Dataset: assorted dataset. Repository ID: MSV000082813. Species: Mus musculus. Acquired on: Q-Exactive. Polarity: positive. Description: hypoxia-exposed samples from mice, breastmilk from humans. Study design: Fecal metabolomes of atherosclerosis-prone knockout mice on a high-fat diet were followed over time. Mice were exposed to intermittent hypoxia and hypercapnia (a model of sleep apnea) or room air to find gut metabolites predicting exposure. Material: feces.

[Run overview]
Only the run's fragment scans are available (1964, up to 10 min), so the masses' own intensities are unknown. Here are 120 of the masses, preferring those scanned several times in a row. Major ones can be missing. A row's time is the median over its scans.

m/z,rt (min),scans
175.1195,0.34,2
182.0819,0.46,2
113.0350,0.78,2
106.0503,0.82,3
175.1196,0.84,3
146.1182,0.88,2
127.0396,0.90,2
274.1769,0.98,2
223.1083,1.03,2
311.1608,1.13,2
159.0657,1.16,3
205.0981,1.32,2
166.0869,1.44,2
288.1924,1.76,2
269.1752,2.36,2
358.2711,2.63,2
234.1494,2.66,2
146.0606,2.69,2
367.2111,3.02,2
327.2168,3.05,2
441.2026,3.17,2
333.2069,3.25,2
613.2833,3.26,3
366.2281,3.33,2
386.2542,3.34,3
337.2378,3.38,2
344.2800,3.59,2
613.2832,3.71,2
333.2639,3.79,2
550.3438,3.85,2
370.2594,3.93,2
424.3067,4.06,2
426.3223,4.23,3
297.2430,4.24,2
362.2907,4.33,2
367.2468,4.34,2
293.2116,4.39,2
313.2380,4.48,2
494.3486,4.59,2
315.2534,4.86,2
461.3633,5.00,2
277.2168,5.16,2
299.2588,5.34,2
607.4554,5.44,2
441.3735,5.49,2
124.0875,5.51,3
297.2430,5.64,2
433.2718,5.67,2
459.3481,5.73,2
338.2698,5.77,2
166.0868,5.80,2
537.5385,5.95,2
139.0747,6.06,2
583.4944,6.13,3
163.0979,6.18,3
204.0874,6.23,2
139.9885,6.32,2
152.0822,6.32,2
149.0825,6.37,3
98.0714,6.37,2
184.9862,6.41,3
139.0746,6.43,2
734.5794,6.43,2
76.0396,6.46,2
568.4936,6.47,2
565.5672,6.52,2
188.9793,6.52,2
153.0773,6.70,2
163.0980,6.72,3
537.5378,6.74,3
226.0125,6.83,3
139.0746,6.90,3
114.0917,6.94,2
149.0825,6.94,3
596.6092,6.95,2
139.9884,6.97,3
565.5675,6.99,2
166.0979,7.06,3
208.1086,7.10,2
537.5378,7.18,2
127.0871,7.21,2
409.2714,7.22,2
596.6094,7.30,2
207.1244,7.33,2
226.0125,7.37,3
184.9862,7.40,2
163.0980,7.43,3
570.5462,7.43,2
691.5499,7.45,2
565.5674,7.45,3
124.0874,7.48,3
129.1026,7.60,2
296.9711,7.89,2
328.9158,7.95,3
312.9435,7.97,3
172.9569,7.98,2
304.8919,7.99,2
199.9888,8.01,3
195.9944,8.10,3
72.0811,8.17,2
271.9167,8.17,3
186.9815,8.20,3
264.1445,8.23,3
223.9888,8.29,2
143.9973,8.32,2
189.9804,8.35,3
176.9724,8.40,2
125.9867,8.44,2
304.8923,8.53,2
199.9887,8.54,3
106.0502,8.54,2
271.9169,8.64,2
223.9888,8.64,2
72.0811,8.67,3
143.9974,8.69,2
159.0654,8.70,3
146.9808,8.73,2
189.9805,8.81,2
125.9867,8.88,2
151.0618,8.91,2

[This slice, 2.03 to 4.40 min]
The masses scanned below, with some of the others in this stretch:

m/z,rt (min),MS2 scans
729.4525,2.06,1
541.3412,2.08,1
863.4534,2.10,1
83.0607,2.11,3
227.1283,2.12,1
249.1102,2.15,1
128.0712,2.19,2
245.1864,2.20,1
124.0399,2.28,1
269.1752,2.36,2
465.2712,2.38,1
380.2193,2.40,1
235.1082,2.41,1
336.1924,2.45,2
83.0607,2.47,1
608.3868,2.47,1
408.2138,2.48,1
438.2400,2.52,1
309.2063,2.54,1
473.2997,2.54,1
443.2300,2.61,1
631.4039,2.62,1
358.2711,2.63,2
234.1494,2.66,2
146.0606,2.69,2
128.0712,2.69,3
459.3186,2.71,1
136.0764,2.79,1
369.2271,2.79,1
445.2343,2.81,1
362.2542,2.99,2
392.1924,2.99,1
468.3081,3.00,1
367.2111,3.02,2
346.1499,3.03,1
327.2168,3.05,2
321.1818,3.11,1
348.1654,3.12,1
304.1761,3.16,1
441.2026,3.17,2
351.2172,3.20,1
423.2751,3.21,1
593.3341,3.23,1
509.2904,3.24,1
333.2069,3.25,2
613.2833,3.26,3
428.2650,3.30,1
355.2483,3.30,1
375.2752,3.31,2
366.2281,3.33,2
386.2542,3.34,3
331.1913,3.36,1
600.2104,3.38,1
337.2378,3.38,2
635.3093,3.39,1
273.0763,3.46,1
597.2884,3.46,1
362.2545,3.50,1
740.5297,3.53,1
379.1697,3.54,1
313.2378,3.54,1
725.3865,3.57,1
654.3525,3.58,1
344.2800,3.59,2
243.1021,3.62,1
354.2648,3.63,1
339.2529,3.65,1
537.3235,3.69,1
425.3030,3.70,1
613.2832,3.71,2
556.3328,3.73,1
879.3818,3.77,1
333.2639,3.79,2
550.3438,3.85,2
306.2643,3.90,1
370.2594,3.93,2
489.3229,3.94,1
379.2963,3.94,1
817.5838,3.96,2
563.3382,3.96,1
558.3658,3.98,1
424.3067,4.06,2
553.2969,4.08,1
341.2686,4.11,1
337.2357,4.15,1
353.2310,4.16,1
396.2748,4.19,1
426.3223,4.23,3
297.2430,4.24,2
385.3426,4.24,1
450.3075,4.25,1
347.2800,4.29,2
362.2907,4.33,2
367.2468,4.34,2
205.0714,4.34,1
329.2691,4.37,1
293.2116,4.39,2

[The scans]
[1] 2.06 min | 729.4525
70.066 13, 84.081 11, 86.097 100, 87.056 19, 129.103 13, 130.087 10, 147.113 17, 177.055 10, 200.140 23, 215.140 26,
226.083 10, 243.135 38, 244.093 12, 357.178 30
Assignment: By mass alone: 147.113 C6H15N2O2+, 130.087 C6H12NO2+, 129.103 C6H13N2O+, 87.056 C3H7N2O+, 86.097 C5H12N+, 84.081 C5H10N+, 70.066 C4H8N+. Possible markers: 86.097 (leucine or isoleucine immonium). Tentative formulas, best first: C33H61N8O10+, score 0.20.

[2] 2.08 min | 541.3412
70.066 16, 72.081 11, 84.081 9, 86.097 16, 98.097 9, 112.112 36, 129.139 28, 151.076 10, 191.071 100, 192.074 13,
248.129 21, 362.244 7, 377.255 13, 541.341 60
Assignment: C30H45N4O5+; most likely C30H44N4O5 as [M+H]+. No structure assigned. Estimated probability 0.89.
Annotated peaks: m/z 541.341 C30H45N4O5+ precursor; m/z 377.255 C20H33N4O3+; m/z 362.244 C20H32N3O3+; m/z 248.129 C14H18NO3+; m/z 191.071 C11H11O3+; m/z 151.076 C9H11O2+; m/z 129.139 C7H17N2+; m/z 112.112 C7H14N+; m/z 98.097 C6H12N+; m/z 86.097 C5H12N+; m/z 84.081 C5H10N+; m/z 72.081 C4H10N+; m/z 70.066 C4H8N+

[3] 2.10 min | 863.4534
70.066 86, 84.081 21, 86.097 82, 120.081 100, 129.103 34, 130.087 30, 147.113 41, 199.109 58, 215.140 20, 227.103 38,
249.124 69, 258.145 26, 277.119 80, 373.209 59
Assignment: By mass alone: 147.113 C6H15N2O2+, 130.087 C6H12NO2+, 129.103 C6H13N2O+, 120.081 C8H10N+, 86.097 C5H12N+, 84.081 C5H10N+, 70.066 C4H8N+. Possible markers: 120.081 (phenylalanine immonium), 86.097 (leucine or isoleucine immonium), 84.081 (lysine or pipecolate immonium).

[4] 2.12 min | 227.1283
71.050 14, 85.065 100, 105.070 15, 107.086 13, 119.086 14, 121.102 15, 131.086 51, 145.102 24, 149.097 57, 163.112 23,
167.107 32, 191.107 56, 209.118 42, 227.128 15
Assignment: [M+H]+ of C12H18O4. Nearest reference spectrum 12-hydroxyjasmonic acid, O=C(O)CC1CCC(=O)C1CC=CCCO; the fit is partial, so an isomer is as likely.
Annotated peaks: m/z 227.128 C12H19O4+ precursor; m/z 209.118 C12H17O3+; m/z 191.107 C12H15O2+; m/z 167.107 C10H15O2+; m/z 163.112 C11H15O+; m/z 149.097 C10H13O+; m/z 145.102 C11H13+; m/z 131.086 C10H11+; m/z 119.086 C9H11+; m/z 105.070 C8H9+; m/z 85.065 C5H9O+; m/z 71.050 C4H7O+

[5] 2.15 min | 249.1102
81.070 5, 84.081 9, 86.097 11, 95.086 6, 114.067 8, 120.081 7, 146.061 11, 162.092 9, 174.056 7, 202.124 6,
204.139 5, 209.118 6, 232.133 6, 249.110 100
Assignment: Elutes with scan 4, and together they fit one molecule, C12H18O4, as [M+H]+ there and [M+Na]+ here. From this scan alone: By mass alone: 120.081 C8H10N+, 114.067 C4H8N3O+, 95.086 C7H11+, 86.097 C5H12N+, 84.081 C5H10N+, 81.070 C6H9+. Possible markers: 120.081 (phenylalanine immonium), 86.097 (leucine or isoleucine immonium), 84.081 (lysine or pipecolate immonium).

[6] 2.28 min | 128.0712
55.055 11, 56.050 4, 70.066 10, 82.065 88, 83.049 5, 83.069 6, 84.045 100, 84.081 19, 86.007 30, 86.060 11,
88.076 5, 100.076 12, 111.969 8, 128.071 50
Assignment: Composition C6H10NO2+; not identified further. Estimated probability 1.00.
Chance of each structure for C6H11NO3 [M+H-H2O]+: Allysine, NC(CCCC=O)C(=O)O, p=0.07; 5-oxo-norleucine, CC(=O)CCC(N)C(=O)O, p=0.04; 4-amino-5-oxohexanoic acid, CC(=O)C(N)CCC(=O)O, p=0.04; something else, p=0.85
Annotated peaks: m/z 128.071 C6H10NO2+ precursor; m/z 100.076 C5H10NO+; m/z 86.060 C4H8NO+; m/z 84.081 C5H10N+; m/z 84.045 C4H6NO+; m/z 83.049 C5H7O+; m/z 82.065 C5H8N+; m/z 70.066 C4H8N+; m/z 56.050 C3H6N+; m/z 55.055 C4H7+

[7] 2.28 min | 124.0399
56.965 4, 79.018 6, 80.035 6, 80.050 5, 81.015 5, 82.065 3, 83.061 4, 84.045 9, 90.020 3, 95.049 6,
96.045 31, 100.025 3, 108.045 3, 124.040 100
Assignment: Tentative composition C6H6NO2+. Estimated probability 0.66.
Chance of each structure for C6H5NO2 [M+H]+: Isonicotinic acid, O=C(O)c1ccncc1, p=0.10; nicotinic acid, O=C(O)c1cccnc1, p=0.06; something else, p=0.84
Annotated peaks: m/z 124.040 C6H6NO2+ precursor; m/z 96.045 C5H6NO+; m/z 80.050 C5H6N+; m/z 79.018 C5H3O+

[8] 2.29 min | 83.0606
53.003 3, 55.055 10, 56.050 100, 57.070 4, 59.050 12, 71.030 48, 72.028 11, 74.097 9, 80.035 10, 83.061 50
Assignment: C4H7N2+; most likely C4H6N2 as [M+H]+. No structure assigned. Estimated probability 0.97.
Chance of each structure for C4H6N2 [M+H]+: Fomepizole, Cc1cn[nH]c1, p=0.32; 4-methylimidazole, Cc1cnc[nH]1, p=0.06; something else, p=0.62
Annotated peaks: m/z 83.061 C4H7N2+ precursor; m/z 56.050 C3H6N+

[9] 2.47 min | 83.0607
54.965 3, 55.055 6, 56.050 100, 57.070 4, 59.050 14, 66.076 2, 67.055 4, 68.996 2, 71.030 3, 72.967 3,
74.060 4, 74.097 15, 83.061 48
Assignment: Composition C4H7N2+; not identified further. Possibly formed in the source. Estimated probability 0.97.
Annotated peaks: m/z 83.061 C4H7N2+ precursor; m/z 56.050 C3H6N+

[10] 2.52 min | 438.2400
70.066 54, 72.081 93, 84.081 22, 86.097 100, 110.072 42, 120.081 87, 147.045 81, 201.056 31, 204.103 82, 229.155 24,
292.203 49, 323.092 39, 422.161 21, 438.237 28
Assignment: Tentatively Dicoumaroyl Spermidine, O=C(C=Cc1ccc(O)cc1)NCCCCNCCCNC(=O)C=Cc1ccc(O)cc1 (C25H31N3O4, [M+H]+). Estimated probability 0.64.
Chance of each structure for C25H31N3O4 [M+H]+: Dicoumaroyl Spermidine, O=C(C=Cc1ccc(O)cc1)NCCCCNCCCNC(=O)C=Cc1ccc(O)cc1, p=0.64; O=C1CC(c2ccc(O)cc2)NCCCN(C(=O)C=Cc2ccc(O)cc2)CCCCN1, p=0.05; NCCCNCCCCN(C(=O)C=Cc1ccc(O)cc1)C(=O)C=Cc1ccc(O)cc1, p=0.03; something else, p=0.28
Annotated peaks: m/z 438.237 C25H32N3O4+ precursor; m/z 292.203 C16H26N3O2+; m/z 229.155 C11H21N2O3+; m/z 204.103 C12H14NO2+; m/z 201.056 C12H9O3+; m/z 147.045 C9H7O2+; m/z 120.081 C8H10N+; m/z 110.072 C5H8N3+; m/z 86.097 C5H12N+; m/z 84.081 C5H10N+; m/z 72.081 C4H10N+; m/z 70.066 C4H8N+

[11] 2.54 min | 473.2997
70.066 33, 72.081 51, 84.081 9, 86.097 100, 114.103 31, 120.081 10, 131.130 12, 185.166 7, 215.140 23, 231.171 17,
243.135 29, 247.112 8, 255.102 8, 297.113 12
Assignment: C22H41N4O7+; most likely C22H40N4O7 as [M+H]+. No structure assigned. Estimated probability 0.70.
Annotated peaks: m/z 255.102 C16H15O3+; m/z 243.135 C11H19N2O4+; m/z 231.171 C11H23N2O3+; m/z 215.140 C10H19N2O3+; m/z 185.166 C10H21N2O+; m/z 131.130 C5H15N4+; m/z 120.081 C8H10N+; m/z 114.103 C5H12N3+; m/z 86.097 C5H12N+; m/z 84.081 C5H10N+; m/z 72.081 C4H10N+; m/z 70.066 C4H8N+

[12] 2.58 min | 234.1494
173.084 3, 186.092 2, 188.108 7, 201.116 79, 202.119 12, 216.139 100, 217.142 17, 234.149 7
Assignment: Composition C14H20NO2+; not identified further. Estimated probability 1.00.
Annotated peaks: m/z 234.149 C14H20NO2+ precursor; m/z 216.139 C14H18NO+; m/z 201.116 C13H15NO+•; m/z 188.108 C12H14NO+

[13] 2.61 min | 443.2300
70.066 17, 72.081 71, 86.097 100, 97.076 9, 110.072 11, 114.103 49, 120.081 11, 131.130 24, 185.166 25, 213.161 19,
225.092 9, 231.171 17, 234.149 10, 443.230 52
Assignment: C23H31N4O5+; most likely C23H30N4O5 as [M+H]+. No structure assigned. A better scan would help confirm this. Estimated probability 0.92.
Annotated peaks: m/z 443.230 C23H31N4O5+ precursor; m/z 234.149 C14H20NO2+; m/z 231.171 C11H23N2O3+; m/z 225.092 C15H13O2+; m/z 213.161 C11H21N2O2+; m/z 185.166 C10H21N2O+; m/z 131.130 C5H15N4+; m/z 120.081 C8H10N+; m/z 114.103 C5H12N3+; m/z 110.072 C5H8N3+; m/z 97.076 C5H9N2+; m/z 86.097 C5H12N+; m/z 72.081 C4H10N+; m/z 70.066 C4H8N+

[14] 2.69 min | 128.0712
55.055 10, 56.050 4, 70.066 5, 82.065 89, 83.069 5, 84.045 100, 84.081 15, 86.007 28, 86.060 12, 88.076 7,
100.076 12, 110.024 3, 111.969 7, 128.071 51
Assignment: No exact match. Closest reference: 5-aminopentanoate, NCCCCC(=O)O ([M+H-H2O]+ 100.0757), shifted by +27.9949 (+CO). That gives C6H10NO2+. Treat the relationship as a lead only.
Annotated peaks: m/z 128.071 C6H10NO2+ precursor; m/z 100.076 C5H10NO+; m/z 86.060 C4H8NO+; m/z 84.045 C4H6NO+; m/z 82.065 C5H8N+; m/z 56.050 C3H6N+; m/z 55.055 C4H7+

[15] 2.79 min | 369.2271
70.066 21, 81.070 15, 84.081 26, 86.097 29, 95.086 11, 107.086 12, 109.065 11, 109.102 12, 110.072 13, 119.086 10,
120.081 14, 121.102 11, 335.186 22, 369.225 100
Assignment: By mass alone: 120.081 C8H10N+, 119.086 C9H11+, 110.072 C5H8N3+, 109.102 C8H13+, 109.065 C7H9O+, 107.086 C8H11+, 95.086 C7H11+, 86.097 C5H12N+, 84.081 C5H10N+, 81.070 C6H9+, 70.066 C4H8N+. Possible markers: 120.081 (phenylalanine immonium), 110.072 (histidine immonium), 86.097 (leucine or isoleucine immonium).

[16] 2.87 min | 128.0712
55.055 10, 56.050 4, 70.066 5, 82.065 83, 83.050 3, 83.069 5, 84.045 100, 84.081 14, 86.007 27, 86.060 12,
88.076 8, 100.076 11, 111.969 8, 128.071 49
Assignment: Level 3: related to the [M+H-H2O]+ ion of 5-aminopentanoate, NCCCCC(=O)O, with +CO (+27.9949 Da). Ion formula C6H10NO2+. The formula is firmer than the structure.
Annotated peaks: m/z 128.071 C6H10NO2+ precursor; m/z 100.076 C5H10NO+; m/z 86.060 C4H8NO+; m/z 84.045 C4H6NO+; m/z 83.050 C5H7O+; m/z 82.065 C5H8N+; m/z 56.050 C3H6N+; m/z 55.055 C4H7+

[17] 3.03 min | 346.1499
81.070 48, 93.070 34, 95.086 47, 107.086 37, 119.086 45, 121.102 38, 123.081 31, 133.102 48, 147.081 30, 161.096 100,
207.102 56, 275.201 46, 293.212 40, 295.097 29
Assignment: C15H24NO8+; most likely C15H20O8 as [M+NH4]+. No structure assigned. Estimated probability 0.87.
Chance of each structure for C15H20O8 [M+NH4]+: CC(=CC=CCC(C)C(CC(=O)O)OC(=O)CC(=O)O)C(=O)O (in silico), p=0.10; something else, p=0.90
Annotated peaks: m/z 207.102 C12H15O3+; m/z 161.096 C11H13O+; m/z 147.081 C10H11O+; m/z 133.102 C10H13+; m/z 123.081 C8H11O+; m/z 119.086 C9H11+; m/z 107.086 C8H11+; m/z 95.086 C7H11+; m/z 93.070 C7H9+; m/z 81.070 C6H9+

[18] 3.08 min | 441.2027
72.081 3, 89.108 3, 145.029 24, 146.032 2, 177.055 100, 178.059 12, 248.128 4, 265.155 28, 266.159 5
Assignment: C24H28N2O6, seen as [M+H]+. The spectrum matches Diferuloyl putrescine, COc1cc(C=CC(=O)NCCCCNC(=O)C=Cc2ccc(O)c(OC)c2)ccc1O (MSI level 2).
Annotated peaks: m/z 265.155 C14H21N2O3+ from *NCCCCNC(=O)C=Cc1ccc(O)c(OC)c1; m/z 248.128 C14H18NO3+ from *CCCCNC(=O)C=Cc1ccc(O)c(OC)c1; m/z 177.055 C10H9O3+ feruloyl acylium; m/z 145.029 C9H5O2+

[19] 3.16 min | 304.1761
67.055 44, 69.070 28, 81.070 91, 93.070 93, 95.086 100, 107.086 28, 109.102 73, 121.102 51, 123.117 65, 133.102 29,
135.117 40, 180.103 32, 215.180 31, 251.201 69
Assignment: Tentative composition C14H26NO6+. This spectrum alone may not be enough to confirm it. Estimated probability 0.62.
Annotated peaks: m/z 135.117 C10H15+; m/z 133.102 C10H13+; m/z 123.117 C9H15+; m/z 109.102 C8H13+; m/z 107.086 C8H11+; m/z 95.086 C7H11+; m/z 93.070 C7H9+; m/z 81.070 C6H9+; m/z 69.070 C5H9+; m/z 67.055 C5H7+

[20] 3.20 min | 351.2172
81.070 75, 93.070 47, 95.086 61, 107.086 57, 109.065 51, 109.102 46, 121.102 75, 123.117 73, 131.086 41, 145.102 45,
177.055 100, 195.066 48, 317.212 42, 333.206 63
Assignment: Composition C20H31O5+; not identified further. Estimated probability 1.00.
Annotated peaks: m/z 333.206 C20H29O4+; m/z 195.066 C10H11O4+; m/z 177.055 C10H9O3+; m/z 145.102 C11H13+; m/z 131.086 C10H11+; m/z 123.117 C9H15+; m/z 109.102 C8H13+; m/z 109.065 C7H9O+; m/z 107.086 C8H11+; m/z 95.086 C7H11+; m/z 93.070 C7H9+; m/z 81.070 C6H9+

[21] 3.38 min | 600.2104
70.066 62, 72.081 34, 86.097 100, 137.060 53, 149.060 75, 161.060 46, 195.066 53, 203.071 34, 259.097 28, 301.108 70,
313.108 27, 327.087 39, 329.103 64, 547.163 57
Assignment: By mass alone: 137.060 C8H9O2+, 86.097 C5H12N+, 72.081 C4H10N+, 70.066 C4H8N+. Possible markers: 70.066 (proline immonium). Tentative formulas, best first: C30H34NO12+, score 0.09.

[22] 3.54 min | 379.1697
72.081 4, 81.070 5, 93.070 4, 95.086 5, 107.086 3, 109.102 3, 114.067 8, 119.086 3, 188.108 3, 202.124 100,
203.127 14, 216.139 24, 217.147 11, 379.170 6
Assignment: By mass alone: 114.067 C4H8N3O+. Tentative formulas, best first: C19H27N2O4S+, score 0.30.

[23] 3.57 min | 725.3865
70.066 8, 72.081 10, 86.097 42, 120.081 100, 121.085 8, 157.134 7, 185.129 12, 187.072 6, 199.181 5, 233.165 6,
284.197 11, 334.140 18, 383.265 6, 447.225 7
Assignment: By mass alone: 157.134 C8H17N2O+, 120.081 C8H10N+, 86.097 C5H12N+, 72.081 C4H10N+, 70.066 C4H8N+. Possible markers: 120.081 (phenylalanine immonium), 86.097 (leucine or isoleucine immonium).

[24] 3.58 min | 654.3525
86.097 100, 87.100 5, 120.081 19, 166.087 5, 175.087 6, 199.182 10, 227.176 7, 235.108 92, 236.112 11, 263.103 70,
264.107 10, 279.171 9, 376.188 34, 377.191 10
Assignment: By mass alone: 166.087 C9H12NO2+, 120.081 C8H10N+, 86.097 C5H12N+. Possible markers: 120.081 (phenylalanine immonium), 86.097 (leucine or isoleucine immonium).

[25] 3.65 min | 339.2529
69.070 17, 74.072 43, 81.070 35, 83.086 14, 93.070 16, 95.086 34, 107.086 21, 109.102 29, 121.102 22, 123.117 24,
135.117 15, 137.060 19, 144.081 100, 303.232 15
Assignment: Tentative composition C20H35O4+. Estimated probability 0.70.
Annotated peaks: m/z 303.232 C20H31O2+; m/z 137.060 C8H9O2+; m/z 135.117 C10H15+; m/z 123.117 C9H15+; m/z 109.102 C8H13+; m/z 107.086 C8H11+; m/z 95.086 C7H11+; m/z 93.070 C7H9+; m/z 83.086 C6H11+; m/z 81.070 C6H9+; m/z 69.070 C5H9+

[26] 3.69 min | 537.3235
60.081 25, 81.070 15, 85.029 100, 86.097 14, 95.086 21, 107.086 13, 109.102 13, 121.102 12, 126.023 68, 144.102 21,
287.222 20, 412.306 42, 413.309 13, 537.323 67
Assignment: C25H49N2O8S+; most likely C25H48N2O8S as [M+H]+. No structure assigned. Estimated probability 0.73.
Chance of each structure for C25H48N2O8S [M+H]+: C[N+](C)(C)CC(CC(=O)[O-])OC(=O)CCCCCCCCCCCCCCC(=O)NCCS(=O)(=O)O (in silico), p=0.22; something else, p=0.78
Annotated peaks: m/z 537.323 C25H49N2O8S+ precursor; m/z 412.306 C23H42NO5+; m/z 287.222 C16H31O4+; m/z 144.102 C7H14NO2+; m/z 126.023 C2H8NO3S+; m/z 109.102 C8H13+; m/z 107.086 C8H11+; m/z 95.086 C7H11+; m/z 86.097 C5H12N+; m/z 85.029 C4H5O2+; m/z 81.070 C6H9+; m/z 60.081 C3H10N+

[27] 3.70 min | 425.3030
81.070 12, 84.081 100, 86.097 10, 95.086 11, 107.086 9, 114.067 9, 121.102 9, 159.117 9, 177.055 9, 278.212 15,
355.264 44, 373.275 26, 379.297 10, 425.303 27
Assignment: By mass alone: 159.117 C12H15+, 114.067 C4H8N3O+, 107.086 C8H11+, 95.086 C7H11+, 86.097 C5H12N+, 84.081 C5H10N+, 81.070 C6H9+. Possible markers: 84.081 (lysine or pipecolate immonium). Tentative formulas, best first: C24H37N6O+, score 0.11.

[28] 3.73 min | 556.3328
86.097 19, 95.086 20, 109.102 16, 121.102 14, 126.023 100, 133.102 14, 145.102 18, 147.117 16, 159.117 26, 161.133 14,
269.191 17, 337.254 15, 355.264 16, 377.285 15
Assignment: C29H50NO7S+; most likely C29H49NO7S as [M+H]+. No structure assigned. Estimated probability 0.70. Likely class: Steroids and steroid derivatives.
Annotated peaks: m/z 377.285 C27H37O+; m/z 355.264 C24H35O2+; m/z 269.191 C19H25O+; m/z 161.133 C12H17+; m/z 159.117 C12H15+; m/z 147.117 C11H15+; m/z 145.102 C11H13+; m/z 133.102 C10H13+; m/z 126.023 C2H8NO3S+; m/z 109.102 C8H13+; m/z 95.086 C7H11+; m/z 86.097 C5H12N+

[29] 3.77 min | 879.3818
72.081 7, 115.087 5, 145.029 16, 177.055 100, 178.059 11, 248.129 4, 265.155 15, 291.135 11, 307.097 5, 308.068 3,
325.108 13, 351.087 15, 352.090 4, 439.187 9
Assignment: Tentative composition C48H55N4O12+. Estimated probability 0.89.
Annotated peaks: m/z 439.187 C24H27N2O6+; m/z 351.087 C20H15O6+; m/z 325.108 C19H17O5+; m/z 307.097 C19H15O4+; m/z 291.135 C15H19N2O4+; m/z 265.155 C14H21N2O3+; m/z 177.055 C10H9O3+; m/z 145.029 C9H5O2+; m/z 115.087 C5H11N2O+; m/z 72.081 C4H10N+

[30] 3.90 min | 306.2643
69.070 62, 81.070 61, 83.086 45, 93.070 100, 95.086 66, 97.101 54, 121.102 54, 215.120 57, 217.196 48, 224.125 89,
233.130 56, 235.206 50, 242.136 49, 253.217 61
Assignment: Tentatively 8,16-dihydroxyhexadecanoic acid, O=C(O)CCCCCCC(O)CCCCCCCCO or a related isomer (C16H32O4, [M+NH4]+). Estimated probability 0.50.
Annotated peaks: m/z 253.217 C16H29O2+; m/z 235.206 C16H27O+; m/z 217.196 C16H25+; m/z 97.101 C7H13+; m/z 95.086 C7H11+; m/z 93.070 C7H9+; m/z 83.086 C6H11+; m/z 81.070 C6H9+; m/z 69.070 C5H9+

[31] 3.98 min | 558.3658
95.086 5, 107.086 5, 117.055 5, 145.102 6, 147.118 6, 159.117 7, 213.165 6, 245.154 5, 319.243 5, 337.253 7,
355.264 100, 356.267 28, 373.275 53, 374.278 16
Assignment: C29H52NO9+; most likely C29H48O9 as [M+NH4]+. No structure assigned. Much of the strong signal is not assigned to this ion.

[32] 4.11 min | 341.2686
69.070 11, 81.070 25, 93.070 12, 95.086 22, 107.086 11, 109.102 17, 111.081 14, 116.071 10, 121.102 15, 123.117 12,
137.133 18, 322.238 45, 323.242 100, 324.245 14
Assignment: C20H37O4+; most likely C20H36O4 as [M+H]+. No structure assigned.

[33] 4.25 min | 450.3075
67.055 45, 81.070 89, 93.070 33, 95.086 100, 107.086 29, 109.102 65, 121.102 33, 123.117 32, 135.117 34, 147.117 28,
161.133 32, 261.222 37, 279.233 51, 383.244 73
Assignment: Tentative formulas, best first: C22H44NO8+, score 0.73. If right, neutral C22H40O8, [M+NH4]+. Under C22H44NO8+: assigned ions: 383.244 C21H35O6+, 161.133 C12H17+, 147.117 C11H15+, 135.117 C10H15+, 123.117 C9H15+, 109.102 C8H13+, 107.086 C8H11+, 95.086 C7H11+, 93.070 C7H9+, 81.070 C6H9+, 67.055 C5H7+. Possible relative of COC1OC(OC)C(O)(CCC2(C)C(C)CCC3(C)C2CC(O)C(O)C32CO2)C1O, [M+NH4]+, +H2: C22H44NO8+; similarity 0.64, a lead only.

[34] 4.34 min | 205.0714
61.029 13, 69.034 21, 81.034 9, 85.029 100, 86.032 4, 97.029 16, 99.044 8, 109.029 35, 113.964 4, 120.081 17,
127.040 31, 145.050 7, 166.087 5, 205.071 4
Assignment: Tentative formulas, best first: C8H13O6+, score 0.87. Under C8H13O6+: fragment formulas: 145.050 C6H9O4+, 127.040 C6H7O3+, 109.029 C6H5O2+, 99.044 C5H7O2+, 97.029 C5H5O2+, 85.029 C4H5O2+, 81.034 C5H5O+, 69.034 C4H5O+, 61.029 C2H5O2+.

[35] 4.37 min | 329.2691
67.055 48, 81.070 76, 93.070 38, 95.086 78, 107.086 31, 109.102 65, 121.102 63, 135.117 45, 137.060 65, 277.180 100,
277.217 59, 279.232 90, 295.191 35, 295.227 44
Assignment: C19H37O4+; most likely C19H36O4 as [M+H]+. No structure assigned. Estimated probability 0.82.
Annotated peaks: m/z 295.227 C18H31O3+; m/z 279.232 C18H31O2+; m/z 277.217 C18H29O2+; m/z 137.060 C8H9O2+; m/z 135.117 C10H15+; m/z 109.102 C8H13+; m/z 107.086 C8H11+; m/z 95.086 C7H11+; m/z 93.070 C7H9+; m/z 81.070 C6H9+; m/z 67.055 C5H7+

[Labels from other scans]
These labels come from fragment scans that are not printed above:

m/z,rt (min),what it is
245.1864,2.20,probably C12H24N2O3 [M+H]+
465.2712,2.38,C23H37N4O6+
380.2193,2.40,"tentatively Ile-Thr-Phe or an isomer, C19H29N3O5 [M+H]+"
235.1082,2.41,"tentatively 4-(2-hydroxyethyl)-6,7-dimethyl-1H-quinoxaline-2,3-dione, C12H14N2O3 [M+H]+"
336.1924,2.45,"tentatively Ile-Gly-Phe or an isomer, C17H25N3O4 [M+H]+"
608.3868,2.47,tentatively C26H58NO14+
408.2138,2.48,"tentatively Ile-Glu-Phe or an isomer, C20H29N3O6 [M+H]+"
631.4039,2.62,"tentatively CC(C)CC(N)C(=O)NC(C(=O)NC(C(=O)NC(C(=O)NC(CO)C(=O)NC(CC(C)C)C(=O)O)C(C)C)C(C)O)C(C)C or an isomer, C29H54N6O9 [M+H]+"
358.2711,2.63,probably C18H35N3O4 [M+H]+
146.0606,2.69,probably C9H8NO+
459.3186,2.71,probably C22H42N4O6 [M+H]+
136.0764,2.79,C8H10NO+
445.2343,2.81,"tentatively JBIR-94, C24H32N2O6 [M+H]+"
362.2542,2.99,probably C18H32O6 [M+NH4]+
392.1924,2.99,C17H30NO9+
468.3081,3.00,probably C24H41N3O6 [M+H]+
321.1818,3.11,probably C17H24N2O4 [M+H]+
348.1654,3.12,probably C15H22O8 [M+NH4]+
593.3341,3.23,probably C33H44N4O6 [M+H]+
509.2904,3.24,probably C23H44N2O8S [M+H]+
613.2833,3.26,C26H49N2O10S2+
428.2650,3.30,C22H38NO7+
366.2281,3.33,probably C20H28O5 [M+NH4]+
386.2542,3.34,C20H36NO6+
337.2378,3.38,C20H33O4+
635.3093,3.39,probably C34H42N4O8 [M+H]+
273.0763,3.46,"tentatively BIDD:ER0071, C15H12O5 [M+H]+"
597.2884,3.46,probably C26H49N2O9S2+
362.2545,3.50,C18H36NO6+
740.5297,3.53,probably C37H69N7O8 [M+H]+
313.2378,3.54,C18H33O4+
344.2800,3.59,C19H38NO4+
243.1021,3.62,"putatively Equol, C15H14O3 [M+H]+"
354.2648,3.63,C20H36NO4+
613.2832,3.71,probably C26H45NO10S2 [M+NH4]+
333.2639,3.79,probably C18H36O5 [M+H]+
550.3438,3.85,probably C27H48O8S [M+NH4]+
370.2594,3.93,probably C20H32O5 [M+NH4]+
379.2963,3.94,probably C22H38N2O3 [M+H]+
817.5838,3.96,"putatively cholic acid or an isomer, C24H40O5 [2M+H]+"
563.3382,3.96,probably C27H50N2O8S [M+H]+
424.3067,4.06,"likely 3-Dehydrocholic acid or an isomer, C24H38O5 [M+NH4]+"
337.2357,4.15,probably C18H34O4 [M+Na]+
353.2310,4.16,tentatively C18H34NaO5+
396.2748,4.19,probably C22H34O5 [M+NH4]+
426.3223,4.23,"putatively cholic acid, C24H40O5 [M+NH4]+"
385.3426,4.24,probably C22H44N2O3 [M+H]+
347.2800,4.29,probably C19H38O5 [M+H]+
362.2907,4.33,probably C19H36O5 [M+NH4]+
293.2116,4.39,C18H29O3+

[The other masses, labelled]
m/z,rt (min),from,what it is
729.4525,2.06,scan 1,unknown
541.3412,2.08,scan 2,probably C30H44N4O5 [M+H]+
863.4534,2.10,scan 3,unknown
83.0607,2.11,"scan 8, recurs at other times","probably C4H6N2 [M+H]+ (perhaps background, or a peak's tail)"
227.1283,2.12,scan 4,"tentatively 12-hydroxyjasmonic acid or an isomer, C12H18O4 [M+H]+"
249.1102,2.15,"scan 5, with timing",probably [M+Na]+ of the molecule that gives 227.1283 (tentatively 12-hydroxyjasmonic acid or an isomer)
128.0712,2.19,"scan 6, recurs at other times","C6H10NO2+ (perhaps background, or a peak's tail)"
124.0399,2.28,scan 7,tentatively C6H6NO2+
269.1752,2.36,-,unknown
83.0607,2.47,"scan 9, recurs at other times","C4H7N2+ (perhaps background, or a peak's tail)"
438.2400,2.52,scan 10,"tentatively Dicoumaroyl Spermidine, C25H31N3O4 [M+H]+"
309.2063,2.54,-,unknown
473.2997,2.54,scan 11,probably C22H40N4O7 [M+H]+
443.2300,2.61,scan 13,probably C23H30N4O5 [M+H]+
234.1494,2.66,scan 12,C14H20NO2+
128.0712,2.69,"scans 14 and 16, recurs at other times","C6H10NO2+ (perhaps background, or a peak's tail)"
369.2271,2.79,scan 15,unknown
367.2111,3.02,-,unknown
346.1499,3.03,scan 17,probably C15H20O8 [M+NH4]+
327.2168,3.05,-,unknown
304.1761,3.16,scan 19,tentatively C14H26NO6+
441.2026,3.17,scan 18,"putatively Diferuloyl putrescine, C24H28N2O6 [M+H]+"
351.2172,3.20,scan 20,C20H31O5+
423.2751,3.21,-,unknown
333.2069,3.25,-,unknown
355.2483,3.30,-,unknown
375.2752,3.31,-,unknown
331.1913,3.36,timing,probably [M+H-H2O]+ of the molecule that gives 366.2281 (C20H28O5)
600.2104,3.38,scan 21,unknown
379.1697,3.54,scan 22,unknown
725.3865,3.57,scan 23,unknown
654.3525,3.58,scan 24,unknown
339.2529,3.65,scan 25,tentatively C20H35O4+
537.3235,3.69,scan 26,probably C25H48N2O8S [M+H]+
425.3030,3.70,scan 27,unknown
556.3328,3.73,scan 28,probably C29H49NO7S [M+H]+
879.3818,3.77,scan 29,tentatively C48H55N4O12+
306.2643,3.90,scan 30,"tentatively 8,16-dihydroxyhexadecanoic acid or an isomer, C16H32O4 [M+NH4]+"
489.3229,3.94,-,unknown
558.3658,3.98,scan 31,probably C29H48O9 [M+NH4]+ (the spectrum may be mixed)
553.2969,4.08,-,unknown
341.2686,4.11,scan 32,probably C20H36O4 [M+H]+
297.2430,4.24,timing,probably [M+H-H2O]+ of the molecule that gives 337.2357 (C18H34O4)
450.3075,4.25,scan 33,unknown
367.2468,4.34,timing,probably [M+Na]+ of the molecule that gives 362.2907 (C19H36O5)
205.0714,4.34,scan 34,unknown
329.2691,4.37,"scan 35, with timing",probably [M+H-H2O]+ of the molecule that gives 347.2800 (C19H38O5)

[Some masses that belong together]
- At 2.12 min, 2 masses probably come from one molecule, tentatively 12-hydroxyjasmonic acid or an isomer (C12H18O4): 227.1283 [M+H]+ and 249.1102 [M+Na]+.
- At 3.33 min, 2 masses probably come from one molecule, C20H28O5: 366.2281 [M+NH4]+ and 331.1913 [M+H-H2O]+.
- At 4.15 min, 2 masses probably come from one molecule, C18H34O4: 337.2357 [M+Na]+ and 297.2430 [M+H-H2O]+.
- At 4.29 min, 2 masses probably come from one molecule, C19H38O5: 347.2800 [M+H]+ and 329.2691 [M+H-H2O]+.
- At 4.33 min, 2 masses probably come from one molecule, C19H36O5: 362.2907 [M+NH4]+ and 367.2468 [M+Na]+.